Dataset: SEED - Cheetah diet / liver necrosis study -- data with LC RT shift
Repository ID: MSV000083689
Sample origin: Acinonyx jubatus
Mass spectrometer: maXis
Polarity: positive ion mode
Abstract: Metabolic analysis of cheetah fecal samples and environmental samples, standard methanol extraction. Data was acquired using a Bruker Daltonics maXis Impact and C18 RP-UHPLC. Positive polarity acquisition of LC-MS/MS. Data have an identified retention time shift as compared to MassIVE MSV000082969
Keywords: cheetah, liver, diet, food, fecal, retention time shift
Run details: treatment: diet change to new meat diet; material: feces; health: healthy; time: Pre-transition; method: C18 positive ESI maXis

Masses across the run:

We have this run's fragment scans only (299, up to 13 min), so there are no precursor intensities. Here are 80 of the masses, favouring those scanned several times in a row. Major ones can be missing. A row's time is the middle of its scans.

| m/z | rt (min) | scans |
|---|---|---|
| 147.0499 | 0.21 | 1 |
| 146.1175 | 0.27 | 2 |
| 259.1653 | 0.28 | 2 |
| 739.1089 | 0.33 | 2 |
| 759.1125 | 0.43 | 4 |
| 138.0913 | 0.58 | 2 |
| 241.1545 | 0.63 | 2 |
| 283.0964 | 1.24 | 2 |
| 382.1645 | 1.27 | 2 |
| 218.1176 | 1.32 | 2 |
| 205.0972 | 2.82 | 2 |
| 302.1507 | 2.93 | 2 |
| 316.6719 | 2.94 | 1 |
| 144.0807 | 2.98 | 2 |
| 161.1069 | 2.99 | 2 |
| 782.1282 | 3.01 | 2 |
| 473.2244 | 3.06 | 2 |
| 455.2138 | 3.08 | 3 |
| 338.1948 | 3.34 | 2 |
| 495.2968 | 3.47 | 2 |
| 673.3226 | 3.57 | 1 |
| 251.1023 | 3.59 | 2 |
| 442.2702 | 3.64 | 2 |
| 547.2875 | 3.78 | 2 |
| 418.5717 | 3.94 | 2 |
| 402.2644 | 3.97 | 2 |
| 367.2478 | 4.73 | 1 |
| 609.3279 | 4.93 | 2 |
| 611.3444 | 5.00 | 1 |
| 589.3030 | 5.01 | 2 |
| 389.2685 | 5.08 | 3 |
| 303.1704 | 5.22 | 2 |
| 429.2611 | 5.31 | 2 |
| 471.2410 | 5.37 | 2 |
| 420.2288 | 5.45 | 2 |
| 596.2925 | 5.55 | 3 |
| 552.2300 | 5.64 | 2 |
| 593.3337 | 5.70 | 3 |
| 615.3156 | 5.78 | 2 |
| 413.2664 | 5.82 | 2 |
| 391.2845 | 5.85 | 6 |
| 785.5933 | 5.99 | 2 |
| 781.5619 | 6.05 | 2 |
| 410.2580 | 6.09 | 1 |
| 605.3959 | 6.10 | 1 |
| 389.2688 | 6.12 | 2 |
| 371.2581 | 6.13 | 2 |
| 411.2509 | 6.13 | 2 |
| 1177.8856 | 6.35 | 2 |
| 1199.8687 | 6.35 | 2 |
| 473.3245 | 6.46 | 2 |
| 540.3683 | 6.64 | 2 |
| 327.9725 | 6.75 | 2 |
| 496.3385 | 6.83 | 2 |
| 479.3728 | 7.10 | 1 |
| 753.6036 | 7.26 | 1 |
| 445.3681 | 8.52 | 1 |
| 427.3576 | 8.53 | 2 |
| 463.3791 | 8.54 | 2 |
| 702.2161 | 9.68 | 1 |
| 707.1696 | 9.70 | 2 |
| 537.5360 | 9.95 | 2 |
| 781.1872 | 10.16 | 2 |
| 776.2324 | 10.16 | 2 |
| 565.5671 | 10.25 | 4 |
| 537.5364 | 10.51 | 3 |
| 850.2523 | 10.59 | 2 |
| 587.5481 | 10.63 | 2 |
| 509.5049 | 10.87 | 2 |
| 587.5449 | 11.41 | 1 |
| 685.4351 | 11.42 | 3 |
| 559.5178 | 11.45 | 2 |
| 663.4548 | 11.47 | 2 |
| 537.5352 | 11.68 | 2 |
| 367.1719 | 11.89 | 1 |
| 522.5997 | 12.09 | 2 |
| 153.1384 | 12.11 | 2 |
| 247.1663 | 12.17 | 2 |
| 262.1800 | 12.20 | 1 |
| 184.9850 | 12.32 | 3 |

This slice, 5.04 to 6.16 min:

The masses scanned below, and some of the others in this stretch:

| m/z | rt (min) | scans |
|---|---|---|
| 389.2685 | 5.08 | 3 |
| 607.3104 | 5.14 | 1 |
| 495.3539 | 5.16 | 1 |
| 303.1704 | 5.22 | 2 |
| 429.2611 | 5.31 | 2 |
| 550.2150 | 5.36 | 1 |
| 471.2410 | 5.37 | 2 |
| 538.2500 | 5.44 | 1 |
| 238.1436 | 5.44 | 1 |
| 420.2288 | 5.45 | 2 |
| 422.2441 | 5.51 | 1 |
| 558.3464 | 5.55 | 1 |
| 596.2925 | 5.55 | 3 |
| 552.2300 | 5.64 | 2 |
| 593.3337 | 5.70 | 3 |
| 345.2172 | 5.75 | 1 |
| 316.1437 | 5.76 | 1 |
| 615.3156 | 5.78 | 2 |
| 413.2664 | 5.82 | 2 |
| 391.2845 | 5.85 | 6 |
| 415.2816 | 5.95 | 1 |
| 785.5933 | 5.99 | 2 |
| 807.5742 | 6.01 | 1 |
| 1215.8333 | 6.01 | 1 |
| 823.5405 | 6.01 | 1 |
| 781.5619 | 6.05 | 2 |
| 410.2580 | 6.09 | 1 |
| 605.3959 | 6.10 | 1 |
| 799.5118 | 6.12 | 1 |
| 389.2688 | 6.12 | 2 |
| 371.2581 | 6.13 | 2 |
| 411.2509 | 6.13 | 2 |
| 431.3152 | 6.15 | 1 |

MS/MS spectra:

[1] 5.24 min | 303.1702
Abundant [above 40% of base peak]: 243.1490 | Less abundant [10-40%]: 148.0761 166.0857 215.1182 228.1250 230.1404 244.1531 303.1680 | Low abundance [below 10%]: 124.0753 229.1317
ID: [M+H]+ of C17H22N2O3; a weak lead is CCC1=C(C)C(=O)NC1=Cc1[nH]c(C)c(CCC(=O)O)c1C or something close to it. Estimated probability 0.52. Class: Tetrapyrroles and derivatives.
Ranked candidates for C17H22N2O3 [M+H]+: 0.20 CCC1=C(C)C(=O)NC1=Cc1[nH]c(C)c(CCC(=O)O)c1C | 0.04 CCC1=C(CC)C(=Cc2[nH]cc(CCC(=O)O)c2C)NC1=O | 0.03 CCC1=C(C)C(=O)NC1=Cc1cc(C)c(CCCC(=O)O)[nH]1 | 0.73 not listed
Annotated peaks: m/z 303.1680 C17H23N2O3+ precursor | m/z 243.1490 C15H19N2O+ (loss of C2H4O2) | m/z 230.1404 C14H18N2O+• | m/z 228.1250 C14H16N2O+• | m/z 215.1182 C13H15N2O+ (loss of C4H8O2) | m/z 166.0857 C9H12NO2+ (loss of C8H11NO) | m/z 148.0761 C9H10NO+ (loss of C8H13NO2) | m/z 124.0753 C7H10NO+ (loss of C10H13NO2)

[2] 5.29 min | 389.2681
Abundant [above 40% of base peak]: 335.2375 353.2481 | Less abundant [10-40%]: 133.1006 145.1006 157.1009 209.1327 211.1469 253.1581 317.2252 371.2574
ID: [M+H-H2O]+ of C24H38O5, probably 7-Ketodeoxycholic acid, CC(CCC(=O)O)C1CCC2C3C(=O)CC4CC(O)CCC4(C)C3CC(O)C12C. Estimated probability 0.73. Class: Steroids and steroid derivatives.
Ranked candidates: 0.73 7-Ketodeoxycholic acid, CC(CCC(=O)O)C1CCC2C3C(=O)CC4CC(O)CCC4(C)C3CC(O)C12C as [M+H-H2O]+ | 0.04 9(11),(5beta)-Cholenic acid-3alpha-ol-12-one, CC(CCC(=O)O)C1CCC2C3CCC4CC(O)CCC4(C)C3=CC(=O)C12C as [M+H]+ | 0.23 not listed
Annotated peaks: m/z 371.2574 C24H35O3+ (loss of H2O) | m/z 353.2481 C24H33O2+ (loss of 2 H2O) | m/z 335.2375 C24H31O+ (loss of 3 H2O) | m/z 317.2252 C24H29+ | m/z 209.1327 C16H17+ | m/z 157.1009 C12H13+ | m/z 145.1006 C11H13+ | m/z 133.1006 C10H13+

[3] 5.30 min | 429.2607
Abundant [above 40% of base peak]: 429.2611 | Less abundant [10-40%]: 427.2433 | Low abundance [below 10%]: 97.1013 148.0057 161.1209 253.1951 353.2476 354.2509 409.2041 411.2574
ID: Composition C24H38NaO5+; not identified further.

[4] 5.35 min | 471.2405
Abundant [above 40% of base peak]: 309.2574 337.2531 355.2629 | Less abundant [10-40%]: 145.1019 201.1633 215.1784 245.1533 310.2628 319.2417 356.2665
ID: Ion C24H39O7S+, likely [M+H]+ of C24H38O7S; structure open.

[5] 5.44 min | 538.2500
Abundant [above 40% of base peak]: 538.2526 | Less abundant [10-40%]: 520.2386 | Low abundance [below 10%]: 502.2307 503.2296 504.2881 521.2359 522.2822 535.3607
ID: Tentative composition C30H34F2N3O4+. This scan alone may not settle the call. Estimated probability 0.68.
Ranked candidates for C30H33F2N3O4 [M+H]+: 0.14 CC(C)(O)c1ccc(CN2CCC(c3ccc4ncc(C5CCC(=O)NC5=O)cc4c3F)C(C)(O)C2)cc1F | 0.04 Cc1cccc(C(F)F)c1Oc1ccc(C(C)(C)O)cc1-c1cn(C)c(=O)c2[nH]c(C(=O)NC(C)(C)C)cc12 | 0.82 not listed
Annotated peaks: m/z 538.2526 C30H34F2N3O4+ precursor | m/z 520.2386 C30H32F2N3O3+ (loss of H2O) | m/z 502.2307 C30H30F2N3O2+ (loss of 2 H2O)

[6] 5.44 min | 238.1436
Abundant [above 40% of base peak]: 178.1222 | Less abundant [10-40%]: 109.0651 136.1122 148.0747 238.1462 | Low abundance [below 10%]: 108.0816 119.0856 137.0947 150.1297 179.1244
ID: Ion C13H20NO3+, likely [M+H]+ of C13H19NO3; structure open. Estimated probability 0.86.
Annotated peaks: m/z 238.1462 C13H20NO3+ precursor | m/z 178.1222 C11H16NO+ (loss of C2H4O2) | m/z 148.0747 C9H10NO+ (loss of C4H10O2) | m/z 136.1122 C9H14N+ (loss of C4H6O3) | m/z 119.0856 C9H11+ (loss of C4H9NO3) | m/z 109.0651 C7H9O+ (loss of C6H11NO2) | m/z 108.0816 C7H10N+ (loss of C6H10O3)

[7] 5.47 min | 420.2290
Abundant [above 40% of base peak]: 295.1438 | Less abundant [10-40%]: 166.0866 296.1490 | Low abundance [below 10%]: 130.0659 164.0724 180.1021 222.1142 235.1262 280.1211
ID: Tentative composition C25H30N3O3+. Estimated probability 0.61.
Annotated peaks: m/z 295.1438 C18H19N2O2+ (loss of C7H11NO) | m/z 180.1021 C10H14NO2+ | m/z 166.0866 C9H12NO2+ | m/z 130.0659 C9H8N+

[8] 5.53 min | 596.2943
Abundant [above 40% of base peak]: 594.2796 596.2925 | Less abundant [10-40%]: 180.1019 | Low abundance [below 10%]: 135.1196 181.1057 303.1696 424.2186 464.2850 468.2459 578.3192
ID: Ranked ion formulas (unconfirmed): C30H43N3NaO8+ 0.15.

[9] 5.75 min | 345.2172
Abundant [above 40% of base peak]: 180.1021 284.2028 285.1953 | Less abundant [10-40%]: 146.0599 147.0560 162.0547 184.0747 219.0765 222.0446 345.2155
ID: Ion C20H29N2O3+, likely [M+H]+ of C20H28N2O3; structure open. This scan alone may not settle the call. Estimated probability 0.80.
Annotated peaks: m/z 345.2155 C20H29N2O3+ precursor | m/z 285.1953 C18H25N2O+ (loss of C2H4O2) | m/z 219.0765 C11H11N2O3+ (loss of C9H18) | m/z 184.0747 C12H10NO+ (loss of C8H19NO2) | m/z 180.1021 C10H14NO2+ (loss of C10H15NO) | m/z 162.0547 C9H8NO2+ (loss of C11H21NO) | m/z 147.0560 C8H7N2O+ (loss of C12H22O2) | m/z 146.0599 C9H8NO+ (loss of C11H21NO2)

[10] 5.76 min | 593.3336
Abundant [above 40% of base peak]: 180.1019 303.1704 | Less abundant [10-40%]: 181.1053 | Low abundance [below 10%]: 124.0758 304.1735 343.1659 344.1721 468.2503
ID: [M+H]+ of C33H44N4O6; best candidate, uncertain: Urobilinogen, CCC1=C(C)C(Cc2[nH]c(Cc3[nH]c(CC4NC(=O)C(C)=C4CC)c(C)c3CCC(=O)O)c(CCC(=O)O)c2C)NC1=O. Estimated probability 0.65. Class: Tetrapyrroles and derivatives.
Ranked candidates for C33H44N4O6 [M+H]+: 0.65 Urobilinogen, CCC1=C(C)C(Cc2[nH]c(Cc3[nH]c(CC4NC(=O)C(C)=C4CC)c(C)c3CCC(=O)O)c(CCC(=O)O)c2C)NC1=O | 0.06 CCC1=C(C)C(Cc2[nH]c(Cc3[nH]c(CC4NC(=O)C(CC)=C4C)c(C)c3CCC(=O)O)c(CCC(=O)O)c2C)NC1=O | 0.29 not listed
Annotated peaks: m/z 343.1659 C19H23N2O4+ | m/z 303.1704 C17H23N2O3+ | m/z 180.1019 C10H14NO2+ | m/z 124.0758 C7H10NO+

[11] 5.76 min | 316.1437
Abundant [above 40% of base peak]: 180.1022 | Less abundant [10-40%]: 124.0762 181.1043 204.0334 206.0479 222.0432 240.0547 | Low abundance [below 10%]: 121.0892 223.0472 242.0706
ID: Reads as calcium adduct ion (CaC13H26NO5+). Estimated probability 0.51.

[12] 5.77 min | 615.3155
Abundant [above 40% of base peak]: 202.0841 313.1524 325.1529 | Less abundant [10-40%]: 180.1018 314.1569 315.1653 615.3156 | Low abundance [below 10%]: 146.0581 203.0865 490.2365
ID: Elutes with scan 10, and together they fit one molecule, C33H44N4O6, as [M+H]+ there and [M+Na]+ here. [M+Na]+ of C33H44N4O6; best candidate, uncertain: Urobilinogen, CCC1=C(C)C(Cc2[nH]c(Cc3[nH]c(CC4NC(=O)C(C)=C4CC)c(C)c3CCC(=O)O)c(CCC(=O)O)c2C)NC1=O. Estimated probability 0.57. Class: Tetrapyrroles and derivatives.
Ranked candidates for C33H44N4O6 [M+Na]+: 0.57 Urobilinogen, CCC1=C(C)C(Cc2[nH]c(Cc3[nH]c(CC4NC(=O)C(C)=C4CC)c(C)c3CCC(=O)O)c(CCC(=O)O)c2C)NC1=O | 0.16 CCC1=C(C)C(Cc2[nH]c(Cc3[nH]c(CC4NC(=O)C(CC)=C4C)c(C)c3CCC(=O)O)c(CCC(=O)O)c2C)NC1=O | 0.27 not listed
Annotated peaks: m/z 615.3156 C33H44N4NaO6+ precursor | m/z 325.1529 C17H22N2NaO3+ | m/z 315.1653 C13H23N4O5+ | m/z 313.1524 C16H22N2NaO3+ | m/z 202.0841 C10H13NNaO2+ | m/z 180.1018 C10H14NO2+ | m/z 146.0581 C7H9NNaO+

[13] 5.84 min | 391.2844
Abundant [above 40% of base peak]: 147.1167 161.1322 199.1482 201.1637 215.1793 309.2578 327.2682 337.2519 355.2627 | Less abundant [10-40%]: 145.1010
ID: Neutral formula C24H38O4 ([M+H]+); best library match 12-Ketolithocholic acid, SMILES C1C(=O)C2(C)C(C(C)CCC(=O)O)CCC2C2CCC3CC(O)CCC3(C)C12. (Lipids and lipid-like molecules / Steroids and steroid derivatives).
Annotated peaks: m/z 355.2627 C24H35O2+ (loss of 2 H2O) | m/z 337.2519 C24H33O+ (loss of 3 H2O) | m/z 327.2682 C23H35O+ (loss of CH2O2 + H2O) | m/z 309.2578 C23H33+ | m/z 215.1793 C16H23+ (loss of C8H16O4) | m/z 201.1637 C15H21+ (loss of C9H18O4) | m/z 199.1482 C15H19+ (loss of C9H20O4) | m/z 161.1322 C12H17+ | m/z 147.1167 C11H15+ | m/z 145.1010 C11H13+

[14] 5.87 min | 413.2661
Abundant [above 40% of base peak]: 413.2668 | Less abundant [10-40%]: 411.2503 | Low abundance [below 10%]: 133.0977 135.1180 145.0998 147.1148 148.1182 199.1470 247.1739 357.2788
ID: Elutes with scan 13, and together they fit one molecule, C24H38O4, as [M+H]+ there and [M+Na]+ here. So this ion is probably C24H38NaO4+.

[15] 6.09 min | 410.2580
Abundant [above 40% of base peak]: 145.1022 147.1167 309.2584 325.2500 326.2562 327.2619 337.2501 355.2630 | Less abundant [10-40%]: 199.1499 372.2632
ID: Fragments with one fitting formula: 147.1167 C11H15+.

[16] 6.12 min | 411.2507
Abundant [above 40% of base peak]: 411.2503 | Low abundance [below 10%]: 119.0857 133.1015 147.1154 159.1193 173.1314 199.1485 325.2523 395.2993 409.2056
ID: Ion C24H36NaO4+, likely [M+Na]+ of C24H36O4; structure open. Estimated probability 0.90. Class: Steroids and steroid derivatives. This scan alone may not settle the call.
Ranked candidates for C24H36O4 [M+Na]+: 0.48 3,12-Diketocholanic acid, CC(CCC(=O)O)C1CCC2C3CCC4CC(=O)CCC4(C)C3CC(=O)C12C | 0.05 CC(C=CC(=O)O)C1CCC2C3C(=O)CC4CC(O)CCC4(C)C3CCC12C | 0.47 not listed
Annotated peaks: m/z 411.2503 C24H36NaO4+ precursor | m/z 325.2523 C23H33O+ (loss of CH3NaO3) | m/z 199.1485 C15H19+ | m/z 173.1314 C13H17+ | m/z 133.1015 C10H13+ | m/z 119.0857 C9H11+

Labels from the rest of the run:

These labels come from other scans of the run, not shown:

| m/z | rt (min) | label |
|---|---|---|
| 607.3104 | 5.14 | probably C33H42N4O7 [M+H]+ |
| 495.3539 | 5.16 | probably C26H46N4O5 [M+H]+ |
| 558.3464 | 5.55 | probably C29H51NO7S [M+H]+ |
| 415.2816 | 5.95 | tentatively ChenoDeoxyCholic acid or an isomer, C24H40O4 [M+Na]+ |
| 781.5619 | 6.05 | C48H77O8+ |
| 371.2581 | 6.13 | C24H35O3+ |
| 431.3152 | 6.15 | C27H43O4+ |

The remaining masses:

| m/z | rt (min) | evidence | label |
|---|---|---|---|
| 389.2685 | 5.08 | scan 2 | likely 7-Ketodeoxycholic acid, C24H38O5 [M+H-H2O]+ |
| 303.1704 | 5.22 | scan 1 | tentatively CCC1=C(C)C(=O)NC1=Cc1[nH]c(C)c(CCC(=O)O)c1C or an isomer, C17H22N2O3 [M+H]+ |
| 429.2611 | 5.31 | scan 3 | probably C24H38NaO5+ |
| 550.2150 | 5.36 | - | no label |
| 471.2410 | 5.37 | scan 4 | probably C24H38O7S [M+H]+ |
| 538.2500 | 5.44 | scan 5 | tentatively C30H34F2N3O4+ |
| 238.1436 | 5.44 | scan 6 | probably C13H19NO3 [M+H]+ |
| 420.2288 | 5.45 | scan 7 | tentatively C25H30N3O3+ |
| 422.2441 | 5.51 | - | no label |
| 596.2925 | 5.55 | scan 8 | no label |
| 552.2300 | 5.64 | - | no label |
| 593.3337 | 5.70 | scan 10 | tentatively Urobilinogen, C33H44N4O6 [M+H]+ |
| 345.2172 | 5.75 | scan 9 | probably C20H28N2O3 [M+H]+ |
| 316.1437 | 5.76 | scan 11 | probably a calcium adduct ion |
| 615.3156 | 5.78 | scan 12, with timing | probably [M+Na]+ of the molecule that gives 593.3337 (tentatively Urobilinogen) |
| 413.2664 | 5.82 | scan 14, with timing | probably [M+Na]+ of the molecule that gives 391.2845 (putatively 12-Ketolithocholic acid) |
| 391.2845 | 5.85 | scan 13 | putatively 12-Ketolithocholic acid, C24H38O4 [M+H]+ |
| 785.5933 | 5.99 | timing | probably [2M+H]+ of the molecule that gives 415.2816 (tentatively ChenoDeoxyCholic acid or an isomer) |
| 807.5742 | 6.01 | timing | probably [2M+Na]+ of the molecule that gives 415.2816 (tentatively ChenoDeoxyCholic acid or an isomer) |
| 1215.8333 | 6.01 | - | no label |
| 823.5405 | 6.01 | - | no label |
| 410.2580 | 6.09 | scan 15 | no label |
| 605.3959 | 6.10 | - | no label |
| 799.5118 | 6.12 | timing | probably [2M+Na]+ of the molecule that gives 411.2509 (C24H36O4) |
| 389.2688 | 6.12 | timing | probably [M+H]+ of the molecule that gives 411.2509 (C24H36O4) |
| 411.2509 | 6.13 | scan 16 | probably C24H36O4 [M+Na]+ |

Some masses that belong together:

- At 5.70 min, 2 masses probably come from one molecule, tentatively Urobilinogen (C33H44N4O6): 593.3337 [M+H]+ and 615.3156 [M+Na]+.
- At 5.85 min, 2 masses probably come from one molecule, putatively 12-Ketolithocholic acid (C24H38O4): 391.2845 [M+H]+ and 413.2664 [M+Na]+.
- At 5.95 min, 3 masses probably come from one molecule, tentatively ChenoDeoxyCholic acid or an isomer (C24H40O4): 415.2816 [M+Na]+, 785.5933 [2M+H]+ and 807.5742 [2M+Na]+.
- At 6.13 min, 3 masses probably come from one molecule, C24H36O4: 411.2509 [M+Na]+, 389.2688 [M+H]+ and 799.5118 [2M+Na]+.